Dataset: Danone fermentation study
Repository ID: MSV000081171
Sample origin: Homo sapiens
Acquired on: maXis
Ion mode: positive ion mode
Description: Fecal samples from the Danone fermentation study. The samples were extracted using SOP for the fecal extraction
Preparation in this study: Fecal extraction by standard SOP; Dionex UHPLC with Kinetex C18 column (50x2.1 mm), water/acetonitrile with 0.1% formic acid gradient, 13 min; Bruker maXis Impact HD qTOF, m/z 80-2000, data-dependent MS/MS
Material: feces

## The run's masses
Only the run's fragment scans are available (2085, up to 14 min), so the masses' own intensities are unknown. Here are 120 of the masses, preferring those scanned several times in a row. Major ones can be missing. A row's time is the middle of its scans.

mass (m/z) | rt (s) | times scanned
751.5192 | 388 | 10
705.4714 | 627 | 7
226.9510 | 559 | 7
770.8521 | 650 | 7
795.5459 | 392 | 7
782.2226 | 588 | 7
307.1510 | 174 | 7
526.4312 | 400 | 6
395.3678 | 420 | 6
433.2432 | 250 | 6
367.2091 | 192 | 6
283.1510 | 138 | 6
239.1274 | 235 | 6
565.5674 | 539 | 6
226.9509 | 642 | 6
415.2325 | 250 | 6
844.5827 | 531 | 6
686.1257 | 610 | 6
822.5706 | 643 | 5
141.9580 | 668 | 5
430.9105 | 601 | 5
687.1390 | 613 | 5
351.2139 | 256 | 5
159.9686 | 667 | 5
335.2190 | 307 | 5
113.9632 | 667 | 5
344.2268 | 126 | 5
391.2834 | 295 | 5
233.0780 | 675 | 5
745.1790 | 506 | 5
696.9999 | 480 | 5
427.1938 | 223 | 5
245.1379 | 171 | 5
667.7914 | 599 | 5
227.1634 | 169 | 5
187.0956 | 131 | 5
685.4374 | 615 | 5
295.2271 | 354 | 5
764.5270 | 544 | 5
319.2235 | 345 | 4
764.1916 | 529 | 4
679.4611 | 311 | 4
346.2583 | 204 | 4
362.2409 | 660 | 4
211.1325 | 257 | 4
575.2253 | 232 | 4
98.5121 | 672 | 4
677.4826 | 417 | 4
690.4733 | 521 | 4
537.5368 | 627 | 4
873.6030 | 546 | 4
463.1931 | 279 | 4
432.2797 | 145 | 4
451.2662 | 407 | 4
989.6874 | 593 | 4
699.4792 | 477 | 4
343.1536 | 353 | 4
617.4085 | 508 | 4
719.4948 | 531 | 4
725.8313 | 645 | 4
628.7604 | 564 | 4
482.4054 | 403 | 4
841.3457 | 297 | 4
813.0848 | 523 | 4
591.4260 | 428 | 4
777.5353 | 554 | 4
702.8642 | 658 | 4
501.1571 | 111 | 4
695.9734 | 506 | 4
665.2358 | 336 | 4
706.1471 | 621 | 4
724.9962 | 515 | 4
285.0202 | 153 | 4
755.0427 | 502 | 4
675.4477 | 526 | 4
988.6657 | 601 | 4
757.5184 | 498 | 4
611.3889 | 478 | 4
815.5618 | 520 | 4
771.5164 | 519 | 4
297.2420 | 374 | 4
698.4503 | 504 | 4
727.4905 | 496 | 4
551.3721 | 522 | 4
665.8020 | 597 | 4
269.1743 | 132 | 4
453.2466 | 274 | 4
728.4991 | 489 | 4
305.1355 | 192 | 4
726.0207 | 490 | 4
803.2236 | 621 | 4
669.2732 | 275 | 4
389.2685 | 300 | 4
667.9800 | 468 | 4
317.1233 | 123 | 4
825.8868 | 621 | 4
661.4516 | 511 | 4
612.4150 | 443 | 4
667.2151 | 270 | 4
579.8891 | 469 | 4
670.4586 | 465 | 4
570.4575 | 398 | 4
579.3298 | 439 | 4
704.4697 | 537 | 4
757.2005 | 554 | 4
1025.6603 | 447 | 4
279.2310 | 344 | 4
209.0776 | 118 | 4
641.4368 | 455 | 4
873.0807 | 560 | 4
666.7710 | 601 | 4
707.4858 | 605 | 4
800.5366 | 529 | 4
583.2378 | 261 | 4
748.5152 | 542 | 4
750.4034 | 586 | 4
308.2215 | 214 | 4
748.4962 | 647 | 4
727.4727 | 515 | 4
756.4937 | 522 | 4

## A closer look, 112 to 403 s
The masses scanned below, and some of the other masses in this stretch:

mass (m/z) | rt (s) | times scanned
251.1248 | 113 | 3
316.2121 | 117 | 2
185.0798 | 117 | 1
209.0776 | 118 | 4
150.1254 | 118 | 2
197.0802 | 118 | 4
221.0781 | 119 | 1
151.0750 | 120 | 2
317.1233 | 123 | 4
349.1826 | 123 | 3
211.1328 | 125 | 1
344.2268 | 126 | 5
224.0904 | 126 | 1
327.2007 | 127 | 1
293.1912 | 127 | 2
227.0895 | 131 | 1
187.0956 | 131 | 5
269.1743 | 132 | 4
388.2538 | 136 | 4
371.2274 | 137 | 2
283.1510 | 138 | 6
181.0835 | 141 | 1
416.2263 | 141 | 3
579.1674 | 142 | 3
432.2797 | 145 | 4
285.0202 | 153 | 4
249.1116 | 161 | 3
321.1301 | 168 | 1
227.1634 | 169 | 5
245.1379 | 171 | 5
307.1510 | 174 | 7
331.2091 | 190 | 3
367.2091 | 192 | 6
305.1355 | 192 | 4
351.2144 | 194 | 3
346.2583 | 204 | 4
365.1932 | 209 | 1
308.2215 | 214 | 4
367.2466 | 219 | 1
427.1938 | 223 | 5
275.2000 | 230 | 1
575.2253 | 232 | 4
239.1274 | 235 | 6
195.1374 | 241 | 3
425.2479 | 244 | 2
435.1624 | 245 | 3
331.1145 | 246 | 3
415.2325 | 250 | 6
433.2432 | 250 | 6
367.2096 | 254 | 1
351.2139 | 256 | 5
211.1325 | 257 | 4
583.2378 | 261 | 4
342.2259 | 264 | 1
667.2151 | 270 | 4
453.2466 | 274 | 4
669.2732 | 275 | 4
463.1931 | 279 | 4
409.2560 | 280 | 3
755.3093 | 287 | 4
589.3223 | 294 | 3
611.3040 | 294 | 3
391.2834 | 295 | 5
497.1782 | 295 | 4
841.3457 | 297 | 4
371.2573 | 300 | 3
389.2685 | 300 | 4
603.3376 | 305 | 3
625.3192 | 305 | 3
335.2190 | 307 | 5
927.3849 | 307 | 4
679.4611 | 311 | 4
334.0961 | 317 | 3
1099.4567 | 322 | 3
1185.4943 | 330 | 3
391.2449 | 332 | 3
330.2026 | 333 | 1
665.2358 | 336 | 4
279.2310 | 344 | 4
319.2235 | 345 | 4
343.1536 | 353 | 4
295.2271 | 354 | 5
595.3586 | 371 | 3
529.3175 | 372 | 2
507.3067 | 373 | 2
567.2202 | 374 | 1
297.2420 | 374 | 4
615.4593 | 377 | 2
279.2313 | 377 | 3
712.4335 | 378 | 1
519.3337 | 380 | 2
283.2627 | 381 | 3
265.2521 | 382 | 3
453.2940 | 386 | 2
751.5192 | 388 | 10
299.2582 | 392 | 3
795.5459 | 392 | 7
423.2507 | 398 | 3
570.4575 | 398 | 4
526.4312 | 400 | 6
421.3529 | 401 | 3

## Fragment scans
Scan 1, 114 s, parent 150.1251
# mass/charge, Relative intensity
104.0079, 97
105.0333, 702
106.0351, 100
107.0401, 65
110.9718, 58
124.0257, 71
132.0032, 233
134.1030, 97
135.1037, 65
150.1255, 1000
Best ion formula, uncertain: C10H16N+.

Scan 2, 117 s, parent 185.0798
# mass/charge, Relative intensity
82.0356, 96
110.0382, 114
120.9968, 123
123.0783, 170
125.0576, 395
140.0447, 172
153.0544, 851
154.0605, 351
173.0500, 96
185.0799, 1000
Composition C9H13O4+; not identified further. This scan alone may not settle the call.

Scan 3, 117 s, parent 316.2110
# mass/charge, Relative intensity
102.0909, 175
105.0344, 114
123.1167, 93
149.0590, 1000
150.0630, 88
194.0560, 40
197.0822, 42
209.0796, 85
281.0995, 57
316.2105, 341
Likely formula C16H29NO5 ([M+H]+, ion C16H30NO5+). This scan alone may not settle the call. Confidence 0.79.
Chance of each structure for C16H29NO5 [M+H]+: 0.15 COC(=O)CCC(=O)OCCN1C(C)(C)CC(O)CC1(C)C; 0.04 COC(=O)CCC(=O)OC1CC(C)(C)N(CCO)C(C)(C)C1 (in silico); 0.81 none of these
Peak assignments: 102.0909: C5H12NO+; 123.1167: C9H15+ (C7H15NO5 lost); 149.0590: C9H9O2+; 316.2105: C16H30NO5+ precursor

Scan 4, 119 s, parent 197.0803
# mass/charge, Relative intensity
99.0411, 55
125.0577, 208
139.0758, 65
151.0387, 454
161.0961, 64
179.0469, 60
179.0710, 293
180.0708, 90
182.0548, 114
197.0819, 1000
Likely formula C10H12O4 ([M+H]+, ion C10H13O4+). Confidence 0.81.
Peak assignments: 139.0758: C8H11O2+ (C2H2O2 lost); 151.0387: C8H7O3+ (C2H6O lost); 179.0710: C10H11O3+ (H2O lost); 197.0819: C10H13O4+ precursor

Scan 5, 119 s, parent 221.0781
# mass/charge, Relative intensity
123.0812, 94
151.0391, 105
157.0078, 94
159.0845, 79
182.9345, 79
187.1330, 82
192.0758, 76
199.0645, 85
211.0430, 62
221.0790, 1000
Best ion formula, uncertain: C10H14NaO4+. This scan alone may not settle the call.

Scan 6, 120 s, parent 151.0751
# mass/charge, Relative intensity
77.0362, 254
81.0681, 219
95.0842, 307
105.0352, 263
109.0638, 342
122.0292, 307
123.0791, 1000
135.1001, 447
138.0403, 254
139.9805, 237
Likely formula C9H10O2 ([M+H]+, ion C9H11O2+).

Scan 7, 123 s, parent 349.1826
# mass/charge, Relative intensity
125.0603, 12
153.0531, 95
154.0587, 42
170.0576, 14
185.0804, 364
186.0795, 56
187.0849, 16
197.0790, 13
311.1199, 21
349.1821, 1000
Likely heptaethylene glycol, OCCOCCOCCOCCOCCOCCOCCO or a close isomer (C14H30O8, [M+Na]+). This ion alone may not settle the call. Confidence 0.80.
Peak assignments: 185.0804: C9H13O4+; 349.1821: C14H30NaO8+ precursor

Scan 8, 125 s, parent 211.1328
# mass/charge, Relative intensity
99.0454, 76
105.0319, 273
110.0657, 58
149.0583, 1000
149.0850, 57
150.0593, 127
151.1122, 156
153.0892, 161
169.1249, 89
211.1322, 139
Composition C12H19O3+; not identified further. This scan alone may not settle the call.

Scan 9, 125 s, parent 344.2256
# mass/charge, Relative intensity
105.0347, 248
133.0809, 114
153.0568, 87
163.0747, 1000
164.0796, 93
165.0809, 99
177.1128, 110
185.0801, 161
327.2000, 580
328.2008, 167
Comes out with scan 7, and the two masses fit one molecule, C14H30O8, as [M+Na]+ there and [M+NH4]+ here. Tentatively heptaethylene glycol, OCCOCCOCCOCCOCCOCCOCCO (C14H30O8, [M+NH4]+). This scan alone may not settle the call. Confidence 0.52.
Chance of each structure for C14H30O8 [M+NH4]+: 0.52 heptaethylene glycol, OCCOCCOCCOCCOCCOCCOCCO; 0.48 none of these
Peak assignments: 163.0747: C10H11O2+; 177.1128: C8H17O4+; 185.0801: C9H13O4+; 327.2000: C14H31O8+ (NH3 lost)

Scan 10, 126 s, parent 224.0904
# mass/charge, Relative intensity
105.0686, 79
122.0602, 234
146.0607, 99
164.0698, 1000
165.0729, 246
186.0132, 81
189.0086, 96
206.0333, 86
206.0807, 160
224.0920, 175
Likely formula C11H13NO4 ([M+H]+, ion C11H14NO4+). This scan alone may not settle the call. Confidence 0.88.
Chance of each structure for C11H13NO4 [M+H]+: 0.21 3-(3-acetamido-4-hydroxyphenyl)propanoic acid, CC(=O)Nc1cc(CCC(=O)O)ccc1O; 0.79 none of these
Peak assignments: 122.0602: C7H8NO+ (C4H6O3 lost); 146.0607: C9H8NO+ (C2H6O3 lost); 164.0698: C9H10NO2+ (C2H4O2 lost); 206.0807: C11H12NO3+ (H2O lost); 224.0920: C11H14NO4+ precursor

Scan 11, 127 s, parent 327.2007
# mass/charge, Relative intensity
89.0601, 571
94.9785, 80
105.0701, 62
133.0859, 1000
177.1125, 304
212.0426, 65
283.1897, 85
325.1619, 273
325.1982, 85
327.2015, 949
Comes out with scan 7, and the two masses fit one molecule, C14H30O8, as [M+Na]+ there and [M+H]+ here. Best structure, with high confidence: heptaethylene glycol, OCCOCCOCCOCCOCCOCCOCCO (C14H30O8, [M+H]+). Confidence 1.00. Likely class: Organooxygen compounds.
Chance of each structure for C14H30O8 [M+H]+: 1.00 heptaethylene glycol, OCCOCCOCCOCCOCCOCCOCCO; 0.00 none of these
Peak assignments: 89.0601: C4H9O2+ (piece *CCOCCO); 105.0701: C8H9+; 133.0859: C6H13O3+ (piece *CCOCCOCCO); 177.1125: C8H17O4+ (piece *CCOCCOCCOCCO); 327.2015: C14H31O8+ precursor

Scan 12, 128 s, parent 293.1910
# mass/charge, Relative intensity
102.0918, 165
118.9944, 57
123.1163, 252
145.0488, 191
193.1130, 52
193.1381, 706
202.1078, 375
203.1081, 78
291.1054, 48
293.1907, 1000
Fragments with one fitting formula: 123.1163 C9H15+, 102.0918 C5H12NO+.

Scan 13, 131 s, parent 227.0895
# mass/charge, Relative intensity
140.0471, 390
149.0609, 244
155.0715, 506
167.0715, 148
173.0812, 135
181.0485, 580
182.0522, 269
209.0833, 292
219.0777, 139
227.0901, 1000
Best ion formula, uncertain: C9H16NaO5+. This ion alone may not settle the call.

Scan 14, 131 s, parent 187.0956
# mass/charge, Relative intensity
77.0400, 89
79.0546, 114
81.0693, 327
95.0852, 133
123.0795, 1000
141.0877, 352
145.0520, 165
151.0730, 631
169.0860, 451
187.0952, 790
Likely formula C9H14O4 ([M+H]+, ion C9H15O4+). This scan alone may not settle the call. Confidence 0.90.
Peak assignments: 79.0546: C6H7+ (C3H8O4 lost); 81.0693: C6H9+ (C3H6O4 lost); 95.0852: C7H11+ (C2H4O4 lost); 123.0795: C8H11O+ (CH2O2 + H2O lost); 169.0860: C9H13O3+ (H2O lost); 187.0952: C9H15O4+ precursor

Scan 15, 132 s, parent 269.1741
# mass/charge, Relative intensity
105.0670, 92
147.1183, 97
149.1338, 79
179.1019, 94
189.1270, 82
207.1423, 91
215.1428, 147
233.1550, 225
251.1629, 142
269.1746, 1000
Composition C15H25O4+; not identified further.

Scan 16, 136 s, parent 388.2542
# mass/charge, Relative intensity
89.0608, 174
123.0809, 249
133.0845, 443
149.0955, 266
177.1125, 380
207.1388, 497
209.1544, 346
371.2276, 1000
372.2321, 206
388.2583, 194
[M+NH4]+ of C16H34O9, probably Octaethylene glycol, OCCOCCOCCOCCOCCOCCOCCOCCO. Confidence 0.82.
Chance of each structure for C16H34O9 [M+NH4]+: 0.82 Octaethylene glycol, OCCOCCOCCOCCOCCOCCOCCOCCO; 0.18 none of these
Peak assignments: 123.0809: C8H11O+; 149.0955: C10H13O+; 177.1125: C8H17O4+ (piece *CCOCCOCCOCCO); 207.1388: C13H19O2+; 209.1544: C13H21O2+; 371.2276: C16H35O9+ (NH3 lost)

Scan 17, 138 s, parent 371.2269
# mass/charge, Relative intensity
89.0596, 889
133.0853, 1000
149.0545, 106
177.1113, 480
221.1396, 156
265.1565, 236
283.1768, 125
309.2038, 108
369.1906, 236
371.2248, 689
Comes out with scan 16, and together they fit one molecule, C16H34O9, as [M+NH4]+ there and [M+H]+ here. That would make the ion C16H35O9+.
Peak assignments: 89.0596: C4H9O2+; 133.0853: C6H13O3+; 177.1113: C8H17O4+ (C8H18O5 lost); 371.2248: C16H35O9+ precursor

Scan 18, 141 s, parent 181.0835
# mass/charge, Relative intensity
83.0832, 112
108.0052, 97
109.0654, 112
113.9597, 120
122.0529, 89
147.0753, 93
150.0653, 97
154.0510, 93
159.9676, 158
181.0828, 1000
Best ion formula, uncertain: C8H14NaO3+. This ion alone may not settle the call.

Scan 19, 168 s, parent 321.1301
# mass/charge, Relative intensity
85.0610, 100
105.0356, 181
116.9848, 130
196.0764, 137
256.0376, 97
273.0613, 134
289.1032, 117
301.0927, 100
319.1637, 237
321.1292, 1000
Precursor loses CH4O to 289.1032.

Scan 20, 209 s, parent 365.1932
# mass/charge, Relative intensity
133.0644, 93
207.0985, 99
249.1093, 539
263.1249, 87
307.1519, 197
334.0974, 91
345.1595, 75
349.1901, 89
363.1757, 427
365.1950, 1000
Best ion formula, uncertain: C18H30NaO6+.

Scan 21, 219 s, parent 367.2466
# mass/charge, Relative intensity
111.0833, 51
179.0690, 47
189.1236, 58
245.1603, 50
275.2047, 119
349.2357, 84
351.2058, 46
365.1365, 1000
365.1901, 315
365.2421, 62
Best ion formula, uncertain: C21H35O5+. This spectrum alone may not be enough to confirm it. Much of the strong signal is not assigned to this ion.

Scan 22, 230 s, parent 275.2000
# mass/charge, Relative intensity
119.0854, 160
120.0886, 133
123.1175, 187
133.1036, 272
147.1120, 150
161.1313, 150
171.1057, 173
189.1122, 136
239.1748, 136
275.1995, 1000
Best ion formula, uncertain: C18H27O2+.

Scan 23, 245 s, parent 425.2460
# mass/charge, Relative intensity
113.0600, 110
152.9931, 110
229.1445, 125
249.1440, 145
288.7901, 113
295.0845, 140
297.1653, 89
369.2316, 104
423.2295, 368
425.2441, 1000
Fragments with one fitting formula: 113.0600 C6H9O2+.

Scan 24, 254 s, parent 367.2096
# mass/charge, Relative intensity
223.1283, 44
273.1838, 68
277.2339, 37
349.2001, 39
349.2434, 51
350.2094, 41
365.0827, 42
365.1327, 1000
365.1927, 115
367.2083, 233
Best ion formula, uncertain: C18H32NaO6+. This spectrum alone may not be enough to confirm it. Much of the strong signal is not assigned to this ion.

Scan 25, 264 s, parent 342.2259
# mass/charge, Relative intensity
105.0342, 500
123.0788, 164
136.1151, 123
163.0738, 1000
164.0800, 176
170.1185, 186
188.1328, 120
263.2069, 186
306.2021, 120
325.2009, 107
Unknown.

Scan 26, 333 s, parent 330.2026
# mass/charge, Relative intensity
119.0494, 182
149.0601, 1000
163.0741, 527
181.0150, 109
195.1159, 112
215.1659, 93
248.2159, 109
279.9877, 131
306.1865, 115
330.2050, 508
Best ion formula, uncertain: C18H29NNaO3+. This ion alone may not settle the call. Confidence 0.86.
Peak assignments: 119.0494: C8H7O+; 149.0601: C9H9O2+ (C9H20NNaO lost); 195.1159: C15H15+; 330.2050: C18H29NNaO3+ precursor

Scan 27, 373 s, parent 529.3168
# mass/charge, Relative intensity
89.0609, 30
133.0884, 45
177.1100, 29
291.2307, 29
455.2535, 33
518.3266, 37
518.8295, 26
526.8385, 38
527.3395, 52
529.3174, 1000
Best ion formula, uncertain: C31H45O7+. This scan alone may not settle the call.

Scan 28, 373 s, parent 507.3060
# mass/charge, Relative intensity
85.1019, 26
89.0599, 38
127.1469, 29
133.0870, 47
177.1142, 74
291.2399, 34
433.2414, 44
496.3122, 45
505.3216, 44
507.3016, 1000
Fragments with one fitting formula: 89.0599 C4H9O2+, 85.1019 C6H13+.

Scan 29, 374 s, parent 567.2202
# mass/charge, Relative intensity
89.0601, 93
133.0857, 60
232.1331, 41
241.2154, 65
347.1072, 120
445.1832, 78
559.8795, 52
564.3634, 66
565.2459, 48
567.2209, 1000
Best ion formula, uncertain: C29H36NaO10+. This scan alone may not settle the call.

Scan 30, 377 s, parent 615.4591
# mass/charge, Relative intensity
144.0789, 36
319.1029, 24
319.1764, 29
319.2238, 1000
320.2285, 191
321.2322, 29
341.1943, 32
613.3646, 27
Best ion formula, uncertain: C36H64NaO6+. This scan alone may not settle the call. Confidence 0.84.
Peak assignments: 319.2238: C18H32NaO3+

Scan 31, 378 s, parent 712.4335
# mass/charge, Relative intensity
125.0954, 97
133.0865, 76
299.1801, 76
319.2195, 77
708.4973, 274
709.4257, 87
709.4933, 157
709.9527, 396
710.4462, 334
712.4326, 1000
Fragments with one fitting formula: 133.0865 C6H13O3+.

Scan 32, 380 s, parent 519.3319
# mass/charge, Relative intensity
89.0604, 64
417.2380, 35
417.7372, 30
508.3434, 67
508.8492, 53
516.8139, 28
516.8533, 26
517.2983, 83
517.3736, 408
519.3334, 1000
Best ion formula, uncertain: C30H47O7+. This spectrum alone may not be enough to confirm it.

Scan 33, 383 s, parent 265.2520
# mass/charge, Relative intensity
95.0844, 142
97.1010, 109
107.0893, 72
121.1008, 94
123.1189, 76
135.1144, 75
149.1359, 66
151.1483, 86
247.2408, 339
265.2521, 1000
Composition C18H33O+; not identified further. This scan alone may not settle the call. Confidence 0.98.
Peak assignments: 95.0844: C7H11+ (C11H22O lost); 97.1010: C7H13+ (C11H20O lost); 121.1008: C9H13+ (C9H20O lost); 151.1483: C11H19+ (C7H14O lost); 247.2408: C18H31+ (H2O lost); 265.2521: C18H33O+ precursor

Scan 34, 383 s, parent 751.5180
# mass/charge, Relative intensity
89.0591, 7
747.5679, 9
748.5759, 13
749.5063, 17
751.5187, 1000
Composition C37H76NaO13+; not identified further. This ion alone may not settle the call.

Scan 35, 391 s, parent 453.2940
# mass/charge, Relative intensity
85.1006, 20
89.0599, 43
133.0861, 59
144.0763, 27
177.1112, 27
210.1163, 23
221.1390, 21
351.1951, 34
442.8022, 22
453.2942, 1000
Fragments with one fitting formula: 144.0763 C5H10N3O2+, 133.0861 C6H13O3+, 89.0599 C4H9O2+, 85.1006 C6H13+.

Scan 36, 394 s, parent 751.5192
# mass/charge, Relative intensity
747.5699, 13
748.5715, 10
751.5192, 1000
Composition C37H76NaO13+; not identified further. This ion alone may not settle the call.

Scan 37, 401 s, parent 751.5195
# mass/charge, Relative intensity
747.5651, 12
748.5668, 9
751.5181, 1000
Best ion formula, uncertain: C37H76NaO13+. This ion alone may not settle the call.

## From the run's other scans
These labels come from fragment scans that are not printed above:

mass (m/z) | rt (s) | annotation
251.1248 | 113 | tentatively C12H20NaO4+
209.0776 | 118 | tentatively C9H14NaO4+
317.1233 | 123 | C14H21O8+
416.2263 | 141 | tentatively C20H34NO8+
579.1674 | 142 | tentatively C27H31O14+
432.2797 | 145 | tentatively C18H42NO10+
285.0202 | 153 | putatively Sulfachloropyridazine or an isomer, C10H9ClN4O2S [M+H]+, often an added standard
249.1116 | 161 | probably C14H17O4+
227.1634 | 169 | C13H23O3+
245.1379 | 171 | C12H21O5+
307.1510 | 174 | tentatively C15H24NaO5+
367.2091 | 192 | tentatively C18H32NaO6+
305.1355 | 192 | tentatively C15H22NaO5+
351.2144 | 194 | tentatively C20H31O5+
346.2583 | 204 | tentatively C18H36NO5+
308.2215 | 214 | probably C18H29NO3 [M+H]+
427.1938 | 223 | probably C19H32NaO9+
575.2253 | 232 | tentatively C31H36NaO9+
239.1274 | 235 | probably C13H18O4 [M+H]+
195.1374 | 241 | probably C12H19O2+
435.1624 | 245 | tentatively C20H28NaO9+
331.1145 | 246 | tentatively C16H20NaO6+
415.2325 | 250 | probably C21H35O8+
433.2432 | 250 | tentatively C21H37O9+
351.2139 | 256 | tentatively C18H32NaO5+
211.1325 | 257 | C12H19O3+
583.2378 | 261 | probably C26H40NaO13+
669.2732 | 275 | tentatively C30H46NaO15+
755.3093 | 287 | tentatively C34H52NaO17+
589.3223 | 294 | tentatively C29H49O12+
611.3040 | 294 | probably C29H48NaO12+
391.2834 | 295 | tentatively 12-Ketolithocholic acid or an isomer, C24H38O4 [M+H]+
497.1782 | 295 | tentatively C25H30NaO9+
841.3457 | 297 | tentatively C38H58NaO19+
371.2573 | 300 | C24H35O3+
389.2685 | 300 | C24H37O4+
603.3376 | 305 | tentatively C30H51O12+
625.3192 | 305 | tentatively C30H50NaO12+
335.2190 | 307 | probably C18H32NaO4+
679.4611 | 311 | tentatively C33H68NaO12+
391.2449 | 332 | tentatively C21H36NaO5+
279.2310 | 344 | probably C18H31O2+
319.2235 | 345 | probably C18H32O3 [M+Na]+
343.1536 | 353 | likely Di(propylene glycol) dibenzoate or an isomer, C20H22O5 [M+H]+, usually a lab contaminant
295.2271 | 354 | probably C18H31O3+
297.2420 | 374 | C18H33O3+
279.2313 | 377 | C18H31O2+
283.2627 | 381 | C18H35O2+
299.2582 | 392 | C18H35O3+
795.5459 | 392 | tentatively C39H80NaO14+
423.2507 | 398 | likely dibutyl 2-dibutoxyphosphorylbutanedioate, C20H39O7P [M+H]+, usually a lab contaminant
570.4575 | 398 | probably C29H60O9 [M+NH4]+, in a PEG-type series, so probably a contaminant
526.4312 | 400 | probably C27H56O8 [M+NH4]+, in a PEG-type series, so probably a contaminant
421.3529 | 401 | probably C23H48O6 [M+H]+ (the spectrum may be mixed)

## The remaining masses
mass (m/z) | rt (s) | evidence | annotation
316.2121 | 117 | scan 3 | probably C16H29NO5 [M+H]+
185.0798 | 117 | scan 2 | probably C9H13O4+
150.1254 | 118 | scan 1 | tentatively C10H16N+
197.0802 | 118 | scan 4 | probably C10H12O4 [M+H]+
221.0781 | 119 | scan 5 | tentatively C10H14NaO4+
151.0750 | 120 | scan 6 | probably C9H10O2 [M+H]+
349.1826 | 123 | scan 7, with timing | probably [M+Na]+ of the molecule that gives 327.2007 (heptaethylene glycol), usually a lab contaminant
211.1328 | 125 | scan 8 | probably C12H19O3+
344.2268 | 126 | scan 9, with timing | probably [M+NH4]+ of the molecule that gives 327.2007 (heptaethylene glycol), usually a lab contaminant
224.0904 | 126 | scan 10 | probably C11H13NO4 [M+H]+
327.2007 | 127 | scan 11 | heptaethylene glycol, C14H30O8 [M+H]+, usually a lab contaminant
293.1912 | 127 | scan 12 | unknown
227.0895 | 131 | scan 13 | tentatively C9H16NaO5+
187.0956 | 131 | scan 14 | probably C9H14O4 [M+H]+
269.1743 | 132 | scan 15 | probably C15H25O4+
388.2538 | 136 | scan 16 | likely Octaethylene glycol, C16H34O9 [M+NH4]+, usually a lab contaminant
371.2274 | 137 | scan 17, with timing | probably [M+H]+ of the molecule that gives 388.2538 (likely Octaethylene glycol), usually a lab contaminant
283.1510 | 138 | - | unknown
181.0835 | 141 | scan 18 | tentatively C8H14NaO3+
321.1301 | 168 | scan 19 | unknown
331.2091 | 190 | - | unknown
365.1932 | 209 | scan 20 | tentatively C18H30NaO6+
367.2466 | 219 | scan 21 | tentatively C21H35O5+ (the spectrum may be mixed)
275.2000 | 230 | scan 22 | tentatively C18H27O2+
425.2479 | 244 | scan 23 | unknown
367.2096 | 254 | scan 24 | tentatively C18H32NaO6+ (the spectrum may be mixed)
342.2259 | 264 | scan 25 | unknown
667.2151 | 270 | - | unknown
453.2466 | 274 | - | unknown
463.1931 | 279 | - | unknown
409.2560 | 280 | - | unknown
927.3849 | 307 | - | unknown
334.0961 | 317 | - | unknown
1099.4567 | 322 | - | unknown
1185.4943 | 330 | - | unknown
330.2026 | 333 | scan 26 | tentatively C18H29NNaO3+
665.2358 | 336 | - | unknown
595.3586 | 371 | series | likely a PEG-type polymer or detergent, one of a series with steps of C2H4O
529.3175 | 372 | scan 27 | tentatively C31H45O7+, in a PEG-type series, so probably a contaminant
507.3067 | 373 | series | likely a PEG-type polymer or detergent, one of a series with steps of C2H4O
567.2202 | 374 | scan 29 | tentatively C29H36NaO10+
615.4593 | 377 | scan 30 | tentatively C36H64NaO6+
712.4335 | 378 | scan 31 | unknown
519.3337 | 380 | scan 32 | tentatively C30H47O7+
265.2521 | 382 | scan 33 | probably C18H33O+
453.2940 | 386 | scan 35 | unknown
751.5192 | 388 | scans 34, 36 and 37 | probably C37H76NaO13+

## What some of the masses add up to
- At 127 s, 3 masses probably come from one molecule, heptaethylene glycol (C14H30O8), usually a lab contaminant: 327.2007 [M+H]+, 349.1826 [M+Na]+ and 344.2268 [M+NH4]+.
- At 136 s, 2 masses probably come from one molecule, likely Octaethylene glycol (C16H34O9), usually a lab contaminant: 388.2538 [M+NH4]+ and 371.2274 [M+H]+.